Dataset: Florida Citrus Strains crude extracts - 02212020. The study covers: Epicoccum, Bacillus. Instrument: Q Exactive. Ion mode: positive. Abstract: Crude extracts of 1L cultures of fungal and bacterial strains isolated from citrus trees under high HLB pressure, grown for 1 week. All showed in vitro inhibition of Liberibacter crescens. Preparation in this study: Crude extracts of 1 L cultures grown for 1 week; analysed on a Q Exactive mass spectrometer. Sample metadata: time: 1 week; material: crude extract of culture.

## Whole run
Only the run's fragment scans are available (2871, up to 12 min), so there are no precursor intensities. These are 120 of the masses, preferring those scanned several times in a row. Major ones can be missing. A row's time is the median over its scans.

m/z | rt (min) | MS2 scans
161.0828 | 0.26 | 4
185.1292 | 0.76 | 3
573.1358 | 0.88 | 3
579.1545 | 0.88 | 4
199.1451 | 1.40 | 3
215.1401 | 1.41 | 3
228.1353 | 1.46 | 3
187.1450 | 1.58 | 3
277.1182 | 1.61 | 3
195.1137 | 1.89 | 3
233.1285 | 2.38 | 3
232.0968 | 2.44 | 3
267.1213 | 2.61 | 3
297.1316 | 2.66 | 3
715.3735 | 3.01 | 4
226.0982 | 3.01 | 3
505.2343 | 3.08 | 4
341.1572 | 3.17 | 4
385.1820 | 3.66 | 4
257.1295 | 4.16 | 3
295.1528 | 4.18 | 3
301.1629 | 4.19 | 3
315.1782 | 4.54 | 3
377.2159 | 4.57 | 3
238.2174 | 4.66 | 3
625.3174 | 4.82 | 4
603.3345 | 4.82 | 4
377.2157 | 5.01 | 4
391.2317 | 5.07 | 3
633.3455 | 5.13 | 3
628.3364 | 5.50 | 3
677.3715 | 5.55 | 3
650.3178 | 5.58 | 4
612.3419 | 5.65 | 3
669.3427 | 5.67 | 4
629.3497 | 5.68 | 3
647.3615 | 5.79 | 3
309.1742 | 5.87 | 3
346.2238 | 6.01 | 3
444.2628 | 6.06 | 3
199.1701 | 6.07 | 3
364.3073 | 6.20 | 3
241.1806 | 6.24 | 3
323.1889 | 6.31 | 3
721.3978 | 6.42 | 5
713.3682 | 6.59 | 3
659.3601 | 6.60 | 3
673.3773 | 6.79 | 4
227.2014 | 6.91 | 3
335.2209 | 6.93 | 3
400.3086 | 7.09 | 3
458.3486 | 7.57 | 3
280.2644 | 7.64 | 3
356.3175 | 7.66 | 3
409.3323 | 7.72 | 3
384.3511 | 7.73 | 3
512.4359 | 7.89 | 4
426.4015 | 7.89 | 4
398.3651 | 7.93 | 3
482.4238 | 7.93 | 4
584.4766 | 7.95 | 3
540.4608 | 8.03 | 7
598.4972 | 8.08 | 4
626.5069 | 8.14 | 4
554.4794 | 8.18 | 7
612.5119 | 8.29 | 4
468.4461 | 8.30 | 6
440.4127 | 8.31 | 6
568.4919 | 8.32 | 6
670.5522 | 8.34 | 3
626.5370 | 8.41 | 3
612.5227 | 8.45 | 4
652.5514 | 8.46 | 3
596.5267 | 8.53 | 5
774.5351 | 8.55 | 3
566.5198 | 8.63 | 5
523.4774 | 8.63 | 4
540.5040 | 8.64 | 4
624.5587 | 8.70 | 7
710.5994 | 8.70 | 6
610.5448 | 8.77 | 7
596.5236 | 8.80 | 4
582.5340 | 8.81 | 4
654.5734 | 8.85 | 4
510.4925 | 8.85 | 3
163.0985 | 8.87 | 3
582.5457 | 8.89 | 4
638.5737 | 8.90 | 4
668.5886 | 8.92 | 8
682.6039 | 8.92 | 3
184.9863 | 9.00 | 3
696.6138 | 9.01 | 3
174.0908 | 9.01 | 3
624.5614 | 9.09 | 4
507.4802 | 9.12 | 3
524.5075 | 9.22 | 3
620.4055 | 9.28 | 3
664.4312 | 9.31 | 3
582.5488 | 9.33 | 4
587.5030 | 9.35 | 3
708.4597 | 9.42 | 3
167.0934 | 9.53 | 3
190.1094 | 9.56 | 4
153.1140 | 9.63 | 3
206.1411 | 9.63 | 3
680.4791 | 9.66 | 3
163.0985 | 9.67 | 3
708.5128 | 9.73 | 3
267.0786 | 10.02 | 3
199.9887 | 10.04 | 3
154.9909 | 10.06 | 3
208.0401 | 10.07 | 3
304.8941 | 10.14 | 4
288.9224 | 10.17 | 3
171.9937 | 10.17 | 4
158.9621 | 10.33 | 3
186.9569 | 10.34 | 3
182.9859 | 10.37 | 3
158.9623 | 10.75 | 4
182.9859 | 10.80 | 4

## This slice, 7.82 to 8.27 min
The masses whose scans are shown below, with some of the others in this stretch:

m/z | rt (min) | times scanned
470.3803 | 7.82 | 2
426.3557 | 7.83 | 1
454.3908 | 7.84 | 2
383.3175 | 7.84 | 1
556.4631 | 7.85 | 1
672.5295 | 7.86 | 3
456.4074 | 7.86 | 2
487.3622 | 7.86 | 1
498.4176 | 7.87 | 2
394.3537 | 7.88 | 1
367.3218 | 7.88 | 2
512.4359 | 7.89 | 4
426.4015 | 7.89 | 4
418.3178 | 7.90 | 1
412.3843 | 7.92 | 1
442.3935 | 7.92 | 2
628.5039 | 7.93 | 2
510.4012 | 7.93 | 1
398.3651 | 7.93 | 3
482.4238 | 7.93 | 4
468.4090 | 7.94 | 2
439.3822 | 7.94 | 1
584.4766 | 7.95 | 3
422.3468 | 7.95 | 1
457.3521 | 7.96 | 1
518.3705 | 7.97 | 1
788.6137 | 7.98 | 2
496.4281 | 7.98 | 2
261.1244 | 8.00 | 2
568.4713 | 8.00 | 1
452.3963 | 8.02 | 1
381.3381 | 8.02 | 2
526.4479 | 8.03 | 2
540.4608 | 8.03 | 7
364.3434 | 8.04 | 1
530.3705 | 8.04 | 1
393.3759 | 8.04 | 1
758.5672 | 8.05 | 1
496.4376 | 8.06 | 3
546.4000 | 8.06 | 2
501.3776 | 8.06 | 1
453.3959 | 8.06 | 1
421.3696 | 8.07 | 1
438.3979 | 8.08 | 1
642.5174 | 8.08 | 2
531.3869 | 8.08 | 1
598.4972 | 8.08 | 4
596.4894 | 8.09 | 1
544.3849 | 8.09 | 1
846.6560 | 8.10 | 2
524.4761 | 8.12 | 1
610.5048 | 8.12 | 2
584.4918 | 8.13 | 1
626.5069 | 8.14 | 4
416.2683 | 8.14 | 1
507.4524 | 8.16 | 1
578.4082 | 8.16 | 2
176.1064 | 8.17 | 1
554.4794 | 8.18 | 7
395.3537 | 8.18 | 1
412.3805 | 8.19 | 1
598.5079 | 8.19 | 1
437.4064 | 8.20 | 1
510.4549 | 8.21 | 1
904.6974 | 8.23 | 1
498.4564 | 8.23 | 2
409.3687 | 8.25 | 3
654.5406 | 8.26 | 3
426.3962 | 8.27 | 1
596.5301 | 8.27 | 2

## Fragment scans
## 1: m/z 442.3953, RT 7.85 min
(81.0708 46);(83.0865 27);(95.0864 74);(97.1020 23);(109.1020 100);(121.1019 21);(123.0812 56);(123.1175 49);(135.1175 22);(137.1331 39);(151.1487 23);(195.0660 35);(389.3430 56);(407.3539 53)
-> Low-mass fragments fit 151.1487 C11H19+, 137.1331 C10H17+, 135.1175 C10H15+, 123.1175 C9H15+, 123.0812 C8H11O+, 121.1019 C9H13+, 109.1020 C8H13+, 97.1020 C7H13+, 95.0864 C7H11+, 83.0865 C6H11+, 81.0708 C6H9+. No confident formula. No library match.

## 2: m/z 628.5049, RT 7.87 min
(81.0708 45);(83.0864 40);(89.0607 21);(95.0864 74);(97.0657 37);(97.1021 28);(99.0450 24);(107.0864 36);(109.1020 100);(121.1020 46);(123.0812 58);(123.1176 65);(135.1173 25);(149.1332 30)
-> Best ion formula, uncertain: C32H70NO10+. This scan alone may not settle the call. Estimated probability 0.73.
Peak formulas, by exact mass: m/z 81.0708 C6H9+ | m/z 83.0864 C6H11+ | m/z 89.0607 C4H9O2+ | m/z 95.0864 C7H11+ | m/z 97.0657 C6H9O+ | m/z 97.1021 C7H13+ | m/z 99.0450 C5H7O2+ | m/z 107.0864 C8H11+ | m/z 109.1020 C8H13+ | m/z 121.1020 C9H13+ | m/z 123.0812 C8H11O+ | m/z 123.1176 C9H15+ | m/z 135.1173 C10H15+ | m/z 149.1332 C11H17+

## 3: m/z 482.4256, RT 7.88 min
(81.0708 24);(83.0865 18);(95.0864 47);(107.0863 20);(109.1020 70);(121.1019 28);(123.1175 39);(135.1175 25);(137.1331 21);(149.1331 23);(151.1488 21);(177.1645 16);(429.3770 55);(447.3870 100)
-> Low-mass fragments fit 151.1488 C11H19+, 149.1331 C11H17+, 137.1331 C10H17+, 135.1175 C10H15+, 123.1175 C9H15+, 121.1019 C9H13+, 109.1020 C8H13+, 107.0863 C8H11+, 95.0864 C7H11+, 83.0865 C6H11+, 81.0708 C6H9+. No confident formula. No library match.

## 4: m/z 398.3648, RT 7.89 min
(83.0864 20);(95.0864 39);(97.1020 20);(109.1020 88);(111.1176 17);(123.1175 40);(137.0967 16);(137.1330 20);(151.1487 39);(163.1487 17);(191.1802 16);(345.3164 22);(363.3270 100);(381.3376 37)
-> C24H48NO3+; most likely C24H44O3 as [M+NH4]+. No structure assigned. Estimated probability 0.96.
Peak formulas, by exact mass: m/z 83.0864 C6H11+ | m/z 95.0864 C7H11+ | m/z 97.1020 C7H13+ | m/z 109.1020 C8H13+ | m/z 111.1176 C8H15+ | m/z 123.1175 C9H15+ | m/z 137.0967 C9H13O+ | m/z 137.1330 C10H17+ | m/z 151.1487 C11H19+ | m/z 163.1487 C12H19+ | m/z 191.1802 C14H23+ | m/z 345.3164 C24H41O+ (2 H2O + NH3 lost) | m/z 363.3270 C24H43O2+ (H2O + NH3 lost) | m/z 381.3376 C24H45O3+ (NH3 lost)

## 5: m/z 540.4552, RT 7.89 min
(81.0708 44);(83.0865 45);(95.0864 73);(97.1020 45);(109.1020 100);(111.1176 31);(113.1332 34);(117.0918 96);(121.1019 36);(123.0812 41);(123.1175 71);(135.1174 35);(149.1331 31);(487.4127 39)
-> Ranked ion formulas (unconfirmed): C34H58N3O2+ 0.83. If right, neutral C34H57N3O2, [M+H]+. Assuming C34H58N3O2+: fragments: 149.1331 C11H17+, 135.1174 C10H15+, 123.1175 C9H15+, 123.0812 C8H11O+, 121.1019 C9H13+, 117.0918 C6H13O2+, 113.1332 C8H17+, 111.1176 C8H15+, 109.1020 C8H13+, 97.1020 C7H13+, 95.0864 C7H11+, 83.0865 C6H11+, 81.0708 C6H9+. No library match.

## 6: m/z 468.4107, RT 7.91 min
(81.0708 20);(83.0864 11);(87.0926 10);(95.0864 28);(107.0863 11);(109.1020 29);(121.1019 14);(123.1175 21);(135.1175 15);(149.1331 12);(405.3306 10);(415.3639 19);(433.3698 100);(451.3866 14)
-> Low-mass fragments fit 149.1331 C11H17+, 135.1175 C10H15+, 123.1175 C9H15+, 121.1019 C9H13+, 109.1020 C8H13+, 107.0863 C8H11+, 95.0864 C7H11+, 87.0926 C4H11N2+, 83.0864 C6H11+, 81.0708 C6H9+. No confident formula. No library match.

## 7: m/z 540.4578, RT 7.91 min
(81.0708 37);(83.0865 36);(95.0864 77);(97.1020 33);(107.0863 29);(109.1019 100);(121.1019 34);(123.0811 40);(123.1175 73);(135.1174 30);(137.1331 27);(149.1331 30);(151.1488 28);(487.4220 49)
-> Low-mass fragments fit 151.1488 C11H19+, 149.1331 C11H17+, 137.1331 C10H17+, 135.1174 C10H15+, 123.1175 C9H15+, 123.0811 C8H11O+, 121.1019 C9H13+, 109.1019 C8H13+, 107.0863 C8H11+, 97.1020 C7H13+, 95.0864 C7H11+, 83.0865 C6H11+, 81.0708 C6H9+. No confident formula. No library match.

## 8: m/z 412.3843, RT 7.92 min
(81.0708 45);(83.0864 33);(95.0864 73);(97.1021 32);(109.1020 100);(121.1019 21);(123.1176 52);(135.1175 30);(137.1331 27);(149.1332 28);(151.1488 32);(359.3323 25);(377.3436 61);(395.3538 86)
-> Low-mass fragments fit 151.1488 C11H19+, 149.1332 C11H17+, 137.1331 C10H17+, 135.1175 C10H15+, 123.1176 C9H15+, 121.1019 C9H13+, 109.1020 C8H13+, 97.1021 C7H13+, 95.0864 C7H11+, 83.0864 C6H11+, 81.0708 C6H9+. No confident formula. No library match.

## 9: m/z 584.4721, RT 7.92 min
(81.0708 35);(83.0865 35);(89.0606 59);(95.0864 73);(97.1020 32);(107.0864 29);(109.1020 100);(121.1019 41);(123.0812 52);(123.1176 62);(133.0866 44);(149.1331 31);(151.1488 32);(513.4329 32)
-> Low-mass fragments fit 151.1488 C11H19+, 149.1331 C11H17+, 133.0866 C6H13O3+, 123.1176 C9H15+, 123.0812 C8H11O+, 121.1019 C9H13+, 109.1020 C8H13+, 107.0864 C8H11+, 97.1020 C7H13+, 95.0864 C7H11+, 89.0606 C4H9O2+, 83.0865 C6H11+, 81.0708 C6H9+. Often a marker: 133.0866 (polyethylene glycol unit), 89.0606 (polyethylene glycol unit); isomers are possible. No confident formula. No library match.

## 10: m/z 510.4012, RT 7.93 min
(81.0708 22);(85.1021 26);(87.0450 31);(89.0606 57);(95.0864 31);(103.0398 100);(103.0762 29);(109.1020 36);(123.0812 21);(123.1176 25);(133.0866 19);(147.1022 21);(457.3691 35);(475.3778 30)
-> C26H56NO8+; most likely C26H52O8 as [M+NH4]+. No structure assigned. This scan alone may not settle the call. Estimated probability 0.88.
Possible structures for C26H52O8 [M+NH4]+ (probability): CCCCCCCCCCCCCCOCCOCCOCCOCCOCCOCC(=O)O: 0.10 | other: 0.90
Peak formulas, by exact mass: m/z 81.0708 C6H9+ | m/z 85.1021 C6H13+ | m/z 87.0450 C4H7O2+ | m/z 89.0606 C4H9O2+ | m/z 95.0864 C7H11+ | m/z 103.0398 C4H7O3+ | m/z 103.0762 C5H11O2+ | m/z 109.1020 C8H13+ | m/z 123.0812 C8H11O+ | m/z 123.1176 C9H15+ | m/z 133.0866 C6H13O3+ | m/z 147.1022 C7H15O3+

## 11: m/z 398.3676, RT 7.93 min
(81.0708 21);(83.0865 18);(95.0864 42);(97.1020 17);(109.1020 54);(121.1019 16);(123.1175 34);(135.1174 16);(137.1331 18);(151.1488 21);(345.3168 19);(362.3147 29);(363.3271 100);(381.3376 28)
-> Low-mass fragments fit 151.1488 C11H19+, 137.1331 C10H17+, 135.1174 C10H15+, 123.1175 C9H15+, 121.1019 C9H13+, 109.1020 C8H13+, 97.1020 C7H13+, 95.0864 C7H11+, 83.0865 C6H11+, 81.0708 C6H9+. No confident formula. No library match.

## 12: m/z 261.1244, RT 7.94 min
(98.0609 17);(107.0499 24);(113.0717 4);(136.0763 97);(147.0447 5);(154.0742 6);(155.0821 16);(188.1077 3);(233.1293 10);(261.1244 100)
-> Neutral formula C14H16N2O3 ([M+H]+); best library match cyclo(tyrosyl-prolyl), SMILES O=C1NC(Cc2ccc(O)cc2)C(=O)N2CCCC12.
Peak formulas, by exact mass: m/z 98.0609 C5H8NO+ | m/z 107.0499 C7H7O+ hydroxybenzyl | m/z 113.0717 C5H9N2O+ | m/z 136.0763 C8H10NO+ tyrosine immonium | m/z 147.0447 C9H7O2+ | m/z 155.0821 C7H11N2O2+ | m/z 188.1077 C12H14NO+ (C2H3NO2 lost) | m/z 233.1293 C13H17N2O2+ (CO lost) | m/z 261.1244 C14H17N2O3+ precursor

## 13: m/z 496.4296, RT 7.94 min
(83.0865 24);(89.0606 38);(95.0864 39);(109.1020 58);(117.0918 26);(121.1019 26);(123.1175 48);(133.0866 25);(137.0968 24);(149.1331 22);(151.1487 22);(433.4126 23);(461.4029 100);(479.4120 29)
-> Low-mass fragments fit 151.1487 C11H19+, 149.1331 C11H17+, 137.0968 C9H13O+, 133.0866 C6H13O3+, 123.1175 C9H15+, 121.1019 C9H13+, 117.0918 C6H13O2+, 109.1020 C8H13+, 95.0864 C7H11+, 89.0606 C4H9O2+, 83.0865 C6H11+. Often a marker: 133.0866 (polyethylene glycol unit), 89.0606 (polyethylene glycol unit); isomers are possible. No confident formula. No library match.

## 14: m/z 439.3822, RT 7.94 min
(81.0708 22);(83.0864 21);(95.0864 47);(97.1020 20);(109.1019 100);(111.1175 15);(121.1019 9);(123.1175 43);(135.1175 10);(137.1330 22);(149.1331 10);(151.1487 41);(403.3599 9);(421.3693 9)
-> C27H51O4+; most likely C27H50O4 as [M+H]+. No structure assigned. Estimated probability 0.81.
Peak formulas, by exact mass: m/z 81.0708 C6H9+ | m/z 83.0864 C6H11+ | m/z 95.0864 C7H11+ | m/z 97.1020 C7H13+ | m/z 109.1019 C8H13+ | m/z 111.1175 C8H15+ | m/z 121.1019 C9H13+ | m/z 123.1175 C9H15+ | m/z 135.1175 C10H15+ | m/z 137.1330 C10H17+ | m/z 149.1331 C11H17+ | m/z 151.1487 C11H19+ | m/z 403.3599 C27H47O2+ (2 H2O lost) | m/z 421.3693 C27H49O3+ (H2O lost)

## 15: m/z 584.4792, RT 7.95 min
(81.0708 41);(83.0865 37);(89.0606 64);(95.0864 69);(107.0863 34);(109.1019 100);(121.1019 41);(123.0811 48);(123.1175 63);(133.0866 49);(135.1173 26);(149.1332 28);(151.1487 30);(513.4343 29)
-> Low-mass fragments fit 151.1487 C11H19+, 149.1332 C11H17+, 135.1173 C10H15+, 133.0866 C6H13O3+, 123.1175 C9H15+, 123.0811 C8H11O+, 121.1019 C9H13+, 109.1019 C8H13+, 107.0863 C8H11+, 95.0864 C7H11+, 89.0606 C4H9O2+, 83.0865 C6H11+, 81.0708 C6H9+. Often a marker: 133.0866 (polyethylene glycol unit), 89.0606 (polyethylene glycol unit); isomers are possible. No confident formula. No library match.

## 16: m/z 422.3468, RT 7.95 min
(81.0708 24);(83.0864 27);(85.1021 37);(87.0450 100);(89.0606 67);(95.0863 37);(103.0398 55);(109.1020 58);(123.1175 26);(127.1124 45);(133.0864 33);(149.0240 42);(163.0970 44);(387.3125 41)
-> Low-mass fragments fit 133.0864 C6H13O3+, 127.1124 C8H15O+, 123.1175 C9H15+, 109.1020 C8H13+, 103.0398 C4H7O3+, 95.0863 C7H11+, 89.0606 C4H9O2+, 87.0450 C4H7O2+, 85.1021 C6H13+, 83.0864 C6H11+, 81.0708 C6H9+. Often a marker: 133.0864 (polyethylene glycol unit), 89.0606 (polyethylene glycol unit); isomers are possible. No confident formula. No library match.

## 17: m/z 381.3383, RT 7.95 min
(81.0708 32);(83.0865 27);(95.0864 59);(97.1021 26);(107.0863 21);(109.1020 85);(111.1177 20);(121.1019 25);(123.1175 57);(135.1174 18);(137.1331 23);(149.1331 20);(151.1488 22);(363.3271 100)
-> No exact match. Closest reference: FA 22:1 ([M+H]+ 339.3258), shifted by +42.0106 (+C2H2O). So [M+H]+ of C24H44O3. The link is tentative.
Peak formulas, by exact mass: m/z 81.0708 C6H9+ | m/z 83.0865 C6H11+ | m/z 95.0864 C7H11+ | m/z 97.1021 C7H13+ | m/z 107.0863 C8H11+ | m/z 109.1020 C8H13+ | m/z 111.1177 C8H15+ | m/z 121.1019 C9H13+ | m/z 123.1175 C9H15+ | m/z 135.1174 C10H15+ | m/z 137.1331 C10H17+ | m/z 149.1331 C11H17+ | m/z 151.1488 C11H19+ | m/z 363.3271 C24H43O2+ (H2O lost)

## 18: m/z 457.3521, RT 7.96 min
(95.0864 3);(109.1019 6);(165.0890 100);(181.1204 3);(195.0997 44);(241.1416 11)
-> Best ion formula, uncertain: C24H50NaO6+. Another ion of the same compound would help confirm this. Estimated probability 0.52.
Peak formulas, by exact mass: m/z 109.1019 C8H13+ | m/z 241.1416 C11H22NaO4+

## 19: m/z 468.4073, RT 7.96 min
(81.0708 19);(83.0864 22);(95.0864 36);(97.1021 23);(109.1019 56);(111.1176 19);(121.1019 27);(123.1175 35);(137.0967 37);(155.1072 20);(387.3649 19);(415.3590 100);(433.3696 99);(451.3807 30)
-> Composition C28H54NO4+; not identified further. Estimated probability 0.99.
Peak formulas, by exact mass: m/z 81.0708 C6H9+ | m/z 83.0864 C6H11+ | m/z 95.0864 C7H11+ | m/z 97.1021 C7H13+ | m/z 109.1019 C8H13+ | m/z 111.1176 C8H15+ | m/z 121.1019 C9H13+ | m/z 123.1175 C9H15+ | m/z 137.0967 C9H13O+ | m/z 155.1072 C9H15O2+ | m/z 387.3649 C27H47O+ | m/z 415.3590 C28H47O2+ (2 H2O + NH3 lost) | m/z 433.3696 C28H49O3+ (H2O + NH3 lost) | m/z 451.3807 C28H51O4+ (NH3 lost)

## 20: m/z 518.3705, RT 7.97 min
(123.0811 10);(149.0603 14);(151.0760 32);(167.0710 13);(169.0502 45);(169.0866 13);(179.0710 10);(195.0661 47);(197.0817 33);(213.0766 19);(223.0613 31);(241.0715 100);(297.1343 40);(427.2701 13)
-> C27H52NO8+; most likely C27H48O8 as [M+NH4]+. No structure assigned. Estimated probability 0.95.
Peak formulas, by exact mass: m/z 123.0811 C8H11O+ | m/z 149.0603 C9H9O2+ | m/z 151.0760 C9H11O2+ | m/z 167.0710 C9H11O3+ | m/z 169.0502 C8H9O4+ | m/z 169.0866 C9H13O3+ | m/z 179.0710 C10H11O3+ | m/z 195.0661 C10H11O4+ | m/z 197.0817 C10H13O4+ | m/z 213.0766 C10H13O5+ | m/z 223.0613 C11H11O5+ | m/z 241.0715 C11H13O6+

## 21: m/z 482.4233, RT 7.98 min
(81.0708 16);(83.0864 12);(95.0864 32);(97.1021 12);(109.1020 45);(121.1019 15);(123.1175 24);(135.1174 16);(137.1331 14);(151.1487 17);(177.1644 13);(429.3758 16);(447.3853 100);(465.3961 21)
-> Mass differences fit NH3 to 465.3961, H2O + NH3 to 447.3853. Ranked ion formulas (unconfirmed): C29H56NO4+ 0.86. Assuming C29H56NO4+: fragment formulas: 465.3961 C29H53O4+, 447.3853 C29H51O3+, 429.3758 C29H49O2+, 177.1644 C13H21+, 151.1487 C11H19+, 137.1331 C10H17+, 135.1174 C10H15+, 123.1175 C9H15+, 121.1019 C9H13+, 109.1020 C8H13+, 97.1021 C7H13+, 95.0864 C7H11+, 83.0864 C6H11+, 81.0708 C6H9+. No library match.

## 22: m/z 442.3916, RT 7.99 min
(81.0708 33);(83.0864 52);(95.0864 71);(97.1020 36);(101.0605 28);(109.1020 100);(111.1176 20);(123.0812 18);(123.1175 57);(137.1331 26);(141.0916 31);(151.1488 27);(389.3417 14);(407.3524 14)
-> C26H52NO4+; most likely C26H48O4 as [M+NH4]+. No structure assigned. Estimated probability 0.93.
Peak formulas, by exact mass: m/z 81.0708 C6H9+ | m/z 83.0864 C6H11+ | m/z 95.0864 C7H11+ | m/z 97.1020 C7H13+ | m/z 101.0605 C5H9O2+ | m/z 109.1020 C8H13+ | m/z 111.1176 C8H15+ | m/z 123.0812 C8H11O+ | m/z 123.1175 C9H15+ | m/z 137.1331 C10H17+ | m/z 141.0916 C8H13O2+ | m/z 151.1488 C11H19+ | m/z 407.3524 C26H47O3+ (H2O + NH3 lost)

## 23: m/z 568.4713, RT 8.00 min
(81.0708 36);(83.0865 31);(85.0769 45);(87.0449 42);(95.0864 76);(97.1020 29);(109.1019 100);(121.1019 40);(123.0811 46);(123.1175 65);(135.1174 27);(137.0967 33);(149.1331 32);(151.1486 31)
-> Low-mass fragments fit 151.1486 C11H19+, 149.1331 C11H17+, 137.0967 C9H13O+, 135.1174 C10H15+, 123.1175 C9H15+, 123.0811 C8H11O+, 121.1019 C9H13+, 109.1019 C8H13+, 97.1020 C7H13+, 95.0864 C7H11+, 87.0449 C4H7O2+, 85.0769 C4H9N2+, 83.0865 C6H11+, 81.0708 C6H9+. Ranked ion formulas (unconfirmed): C32H62N3O5+ 0.23. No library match.

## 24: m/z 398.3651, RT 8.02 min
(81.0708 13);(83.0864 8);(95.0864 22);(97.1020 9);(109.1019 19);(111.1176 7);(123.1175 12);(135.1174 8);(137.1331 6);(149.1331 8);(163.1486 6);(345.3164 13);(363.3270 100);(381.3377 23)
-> Best ion formula, uncertain: C24H48NO3+. Estimated probability 0.77.
Peak formulas, by exact mass: m/z 81.0708 C6H9+ | m/z 83.0864 C6H11+ | m/z 95.0864 C7H11+ | m/z 97.1020 C7H13+ | m/z 109.1019 C8H13+ | m/z 111.1176 C8H15+ | m/z 123.1175 C9H15+ | m/z 135.1174 C10H15+ | m/z 137.1331 C10H17+ | m/z 149.1331 C11H17+ | m/z 163.1486 C12H19+ | m/z 345.3164 C24H41O+ (2 H2O + NH3 lost) | m/z 363.3270 C24H43O2+ (H2O + NH3 lost) | m/z 381.3377 C24H45O3+ (NH3 lost)

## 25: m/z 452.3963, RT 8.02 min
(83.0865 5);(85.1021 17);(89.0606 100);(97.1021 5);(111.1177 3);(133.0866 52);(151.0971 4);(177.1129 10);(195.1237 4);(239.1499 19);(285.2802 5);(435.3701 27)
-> Tentatively CCCCCCCCCCCCCCOCCOCCOCCOCCOCCO or a related isomer (C24H50O6, [M+NH4]+). Estimated probability 0.52. Class: Organooxygen compounds.
Possible structures for C24H50O6 [M+NH4]+ (probability): CCCCCCCCCCCCCCOCCOCCOCCOCCOCCO: 0.33 | other: 0.67
Peak formulas, by exact mass: m/z 83.0865 C6H11+ | m/z 85.1021 C6H13+ | m/z 97.1021 C7H13+ | m/z 239.1499 C10H23O6+ | m/z 435.3701 C24H51O6+ (NH3 lost)

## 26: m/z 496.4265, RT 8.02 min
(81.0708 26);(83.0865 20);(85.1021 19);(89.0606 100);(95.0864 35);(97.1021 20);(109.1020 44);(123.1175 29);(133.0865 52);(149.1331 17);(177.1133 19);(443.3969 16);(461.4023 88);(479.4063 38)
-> Low-mass fragments fit 149.1331 C11H17+, 133.0865 C6H13O3+, 123.1175 C9H15+, 109.1020 C8H13+, 97.1021 C7H13+, 95.0864 C7H11+, 89.0606 C4H9O2+, 85.1021 C6H13+, 83.0865 C6H11+, 81.0708 C6H9+. Often a marker: 133.0865 (polyethylene glycol unit), 89.0606 (polyethylene glycol unit); isomers are possible. No confident formula. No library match.

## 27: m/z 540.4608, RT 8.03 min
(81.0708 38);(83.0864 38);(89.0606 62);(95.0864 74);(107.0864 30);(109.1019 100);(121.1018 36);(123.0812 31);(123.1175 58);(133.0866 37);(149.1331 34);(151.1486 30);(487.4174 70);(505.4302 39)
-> Low-mass fragments fit 151.1486 C11H19+, 149.1331 C11H17+, 133.0866 C6H13O3+, 123.1175 C9H15+, 123.0812 C8H11O+, 121.1018 C9H13+, 109.1019 C8H13+, 107.0864 C8H11+, 95.0864 C7H11+, 89.0606 C4H9O2+, 83.0864 C6H11+, 81.0708 C6H9+. Often a marker: 133.0866 (polyethylene glycol unit), 89.0606 (polyethylene glycol unit); isomers are possible. No confident formula. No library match.

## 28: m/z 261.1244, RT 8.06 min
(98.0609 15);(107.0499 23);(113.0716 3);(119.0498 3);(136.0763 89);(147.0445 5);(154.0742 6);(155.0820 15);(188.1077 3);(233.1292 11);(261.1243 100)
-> Neutral formula C14H16N2O3 ([M+H]+); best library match cyclo(tyrosyl-prolyl), SMILES O=C1NC(Cc2ccc(O)cc2)C(=O)N2CCCC12.
Peak formulas, by exact mass: m/z 98.0609 C5H8NO+ | m/z 107.0499 C7H7O+ hydroxybenzyl | m/z 113.0716 C5H9N2O+ | m/z 119.0498 C8H7O+ | m/z 136.0763 C8H10NO+ tyrosine immonium | m/z 147.0445 C9H7O2+ | m/z 155.0820 C7H11N2O2+ | m/z 188.1077 C12H14NO+ (C2H3NO2 lost) | m/z 233.1292 C13H17N2O2+ (CO lost) | m/z 261.1243 C14H17N2O3+ precursor

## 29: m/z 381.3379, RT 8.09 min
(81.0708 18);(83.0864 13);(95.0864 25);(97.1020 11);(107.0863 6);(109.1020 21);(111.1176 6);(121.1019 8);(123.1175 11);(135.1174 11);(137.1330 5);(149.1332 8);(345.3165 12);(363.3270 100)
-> Tentatively the lipid FA 24:1;O2 (C24H46O4, [M+H-H2O]+). Estimated probability 0.67.
Peak formulas, by exact mass: m/z 81.0708 C6H9+ | m/z 83.0864 C6H11+ | m/z 95.0864 C7H11+ | m/z 97.1020 C7H13+ | m/z 107.0863 C8H11+ | m/z 109.1020 C8H13+ | m/z 111.1176 C8H15+ | m/z 121.1019 C9H13+ | m/z 123.1175 C9H15+ | m/z 135.1174 C10H15+ | m/z 137.1330 C10H17+ | m/z 149.1332 C11H17+ | m/z 345.3165 C24H41O+ (2 H2O lost) | m/z 363.3270 C24H43O2+ (H2O lost)

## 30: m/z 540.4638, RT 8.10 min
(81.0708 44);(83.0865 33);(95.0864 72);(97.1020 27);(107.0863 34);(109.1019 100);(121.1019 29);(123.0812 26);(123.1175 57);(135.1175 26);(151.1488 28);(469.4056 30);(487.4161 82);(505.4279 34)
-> C32H62NO5+; most likely C32H58O5 as [M+NH4]+. No structure assigned. Estimated probability 0.72.
Peak formulas, by exact mass: m/z 81.0708 C6H9+ | m/z 83.0865 C6H11+ | m/z 95.0864 C7H11+ | m/z 97.1020 C7H13+ | m/z 107.0863 C8H11+ | m/z 109.1019 C8H13+ | m/z 121.1019 C9H13+ | m/z 123.0812 C8H11O+ | m/z 123.1175 C9H15+ | m/z 135.1175 C10H15+ | m/z 151.1488 C11H19+ | m/z 469.4056 C32H53O2+ | m/z 487.4161 C32H55O3+ (2 H2O + NH3 lost) | m/z 505.4279 C32H57O4+ (H2O + NH3 lost)

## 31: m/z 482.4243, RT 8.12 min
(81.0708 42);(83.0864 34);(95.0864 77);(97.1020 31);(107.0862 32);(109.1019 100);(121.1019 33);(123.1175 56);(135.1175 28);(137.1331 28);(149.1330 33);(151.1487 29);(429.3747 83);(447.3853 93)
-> Low-mass fragments fit 151.1487 C11H19+, 149.1330 C11H17+, 137.1331 C10H17+, 135.1175 C10H15+, 123.1175 C9H15+, 121.1019 C9H13+, 109.1019 C8H13+, 107.0862 C8H11+, 97.1020 C7H13+, 95.0864 C7H11+, 83.0864 C6H11+, 81.0708 C6H9+. No confident formula. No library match.

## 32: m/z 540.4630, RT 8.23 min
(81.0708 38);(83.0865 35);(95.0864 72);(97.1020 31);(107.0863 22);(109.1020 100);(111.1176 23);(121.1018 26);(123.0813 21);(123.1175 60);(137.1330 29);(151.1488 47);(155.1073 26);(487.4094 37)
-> C32H62NO5+; most likely C32H58O5 as [M+NH4]+. No structure assigned. Estimated probability 0.72.
Peak formulas, by exact mass: m/z 81.0708 C6H9+ | m/z 83.0865 C6H11+ | m/z 95.0864 C7H11+ | m/z 97.1020 C7H13+ | m/z 107.0863 C8H11+ | m/z 109.1020 C8H13+ | m/z 111.1176 C8H15+ | m/z 121.1018 C9H13+ | m/z 123.0813 C8H11O+ | m/z 123.1175 C9H15+ | m/z 137.1330 C10H17+ | m/z 151.1488 C11H19+ | m/z 155.1073 C9H15O2+

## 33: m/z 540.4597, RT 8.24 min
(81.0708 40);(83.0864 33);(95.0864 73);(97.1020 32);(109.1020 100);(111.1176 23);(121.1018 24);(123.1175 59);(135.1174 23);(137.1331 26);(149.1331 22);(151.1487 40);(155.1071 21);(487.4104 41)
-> Low-mass fragments fit 155.1071 C9H15O2+, 151.1487 C11H19+, 149.1331 C11H17+, 137.1331 C10H17+, 135.1174 C10H15+, 123.1175 C9H15+, 121.1018 C9H13+, 111.1176 C8H15+, 109.1020 C8H13+, 97.1020 C7H13+, 95.0864 C7H11+, 83.0864 C6H11+, 81.0708 C6H9+. No confident formula. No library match.

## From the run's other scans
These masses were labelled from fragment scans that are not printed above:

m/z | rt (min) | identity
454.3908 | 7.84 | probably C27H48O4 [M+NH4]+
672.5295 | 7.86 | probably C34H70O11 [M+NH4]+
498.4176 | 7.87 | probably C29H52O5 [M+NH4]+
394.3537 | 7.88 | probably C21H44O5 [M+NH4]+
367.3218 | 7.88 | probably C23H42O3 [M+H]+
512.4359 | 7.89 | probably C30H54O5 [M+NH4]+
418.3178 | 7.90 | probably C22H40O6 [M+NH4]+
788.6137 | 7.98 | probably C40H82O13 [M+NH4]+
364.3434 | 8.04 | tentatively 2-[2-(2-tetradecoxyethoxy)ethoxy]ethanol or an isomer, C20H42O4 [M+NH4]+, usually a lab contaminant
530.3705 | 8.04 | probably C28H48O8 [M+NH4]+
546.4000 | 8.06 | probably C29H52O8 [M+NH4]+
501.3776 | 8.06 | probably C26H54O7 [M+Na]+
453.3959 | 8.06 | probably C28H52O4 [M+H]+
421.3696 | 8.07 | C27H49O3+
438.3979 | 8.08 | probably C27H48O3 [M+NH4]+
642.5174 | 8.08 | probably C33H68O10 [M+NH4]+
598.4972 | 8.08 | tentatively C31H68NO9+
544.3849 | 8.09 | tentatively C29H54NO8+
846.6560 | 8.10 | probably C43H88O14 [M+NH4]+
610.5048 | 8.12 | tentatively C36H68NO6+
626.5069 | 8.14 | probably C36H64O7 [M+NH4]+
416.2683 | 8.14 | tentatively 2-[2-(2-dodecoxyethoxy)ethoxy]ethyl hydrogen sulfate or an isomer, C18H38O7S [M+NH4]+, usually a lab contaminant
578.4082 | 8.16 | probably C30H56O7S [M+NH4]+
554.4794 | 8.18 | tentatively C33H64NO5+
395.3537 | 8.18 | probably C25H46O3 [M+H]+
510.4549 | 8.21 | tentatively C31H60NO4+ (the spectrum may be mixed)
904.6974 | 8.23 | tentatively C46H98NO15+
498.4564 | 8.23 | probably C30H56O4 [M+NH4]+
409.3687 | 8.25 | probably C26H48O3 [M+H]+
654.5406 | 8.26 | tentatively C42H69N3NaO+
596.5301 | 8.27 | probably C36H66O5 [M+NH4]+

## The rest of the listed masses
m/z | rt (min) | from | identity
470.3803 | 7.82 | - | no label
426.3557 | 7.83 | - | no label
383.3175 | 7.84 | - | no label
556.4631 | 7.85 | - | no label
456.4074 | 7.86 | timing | probably [M+NH4]+ of the molecule that gives 439.3822 (C27H50O4)
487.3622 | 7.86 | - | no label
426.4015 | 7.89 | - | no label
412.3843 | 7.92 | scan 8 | no label
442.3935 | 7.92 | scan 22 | probably C26H48O4 [M+NH4]+
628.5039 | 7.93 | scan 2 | tentatively C32H70NO10+
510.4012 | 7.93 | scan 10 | probably C26H52O8 [M+NH4]+
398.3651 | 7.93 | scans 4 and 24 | probably C24H44O3 [M+NH4]+
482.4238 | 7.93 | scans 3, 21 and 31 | no label
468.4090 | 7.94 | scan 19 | C28H54NO4+
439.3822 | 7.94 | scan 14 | probably C27H50O4 [M+H]+
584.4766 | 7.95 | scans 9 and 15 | no label
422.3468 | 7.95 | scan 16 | no label
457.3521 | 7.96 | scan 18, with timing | probably [M+Na]+ of the molecule that gives 452.3963 (tentatively CCCCCCCCCCCCCCOCCOCCOCCOCCOCCO or an isomer), usually a lab contaminant
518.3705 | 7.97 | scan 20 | probably C27H48O8 [M+NH4]+
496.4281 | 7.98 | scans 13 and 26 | no label
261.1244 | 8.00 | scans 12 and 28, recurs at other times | putatively cyclo(tyrosyl-prolyl), C14H16N2O3 [M+H]+ (perhaps background, or a peak's tail)
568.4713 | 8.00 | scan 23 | no label
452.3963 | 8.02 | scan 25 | tentatively CCCCCCCCCCCCCCOCCOCCOCCOCCOCCO or an isomer, C24H50O6 [M+NH4]+, usually a lab contaminant
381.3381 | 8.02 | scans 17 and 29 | tentatively FA 24:1;O2, C24H46O4 [M+H-H2O]+
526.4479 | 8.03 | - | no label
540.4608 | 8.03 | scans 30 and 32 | probably C32H58O5 [M+NH4]+
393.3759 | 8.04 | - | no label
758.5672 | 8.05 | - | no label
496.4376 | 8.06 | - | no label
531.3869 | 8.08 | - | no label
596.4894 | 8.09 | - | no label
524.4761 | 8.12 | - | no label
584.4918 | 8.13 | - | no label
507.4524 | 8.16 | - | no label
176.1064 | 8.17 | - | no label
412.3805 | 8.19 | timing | probably [M+NH4]+ of the molecule that gives 395.3537 (C25H46O3)
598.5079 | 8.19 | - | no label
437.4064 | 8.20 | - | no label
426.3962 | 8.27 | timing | probably [M+NH4]+ of the molecule that gives 409.3687 (C26H48O3)

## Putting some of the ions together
- At 7.94 min, 2 masses probably come from one molecule, C27H50O4: 439.3822 [M+H]+ and 456.4074 [M+NH4]+.
- At 8.02 min, 2 masses probably come from one molecule, tentatively CCCCCCCCCCCCCCOCCOCCOCCOCCOCCO or an isomer (C24H50O6), usually a lab contaminant: 452.3963 [M+NH4]+ and 457.3521 [M+Na]+.
- At 8.18 min, 2 masses probably come from one molecule, C25H46O3: 395.3537 [M+H]+ and 412.3805 [M+NH4]+.
- At 8.25 min, 2 masses probably come from one molecule, C26H48O3: 409.3687 [M+H]+ and 426.3962 [M+NH4]+.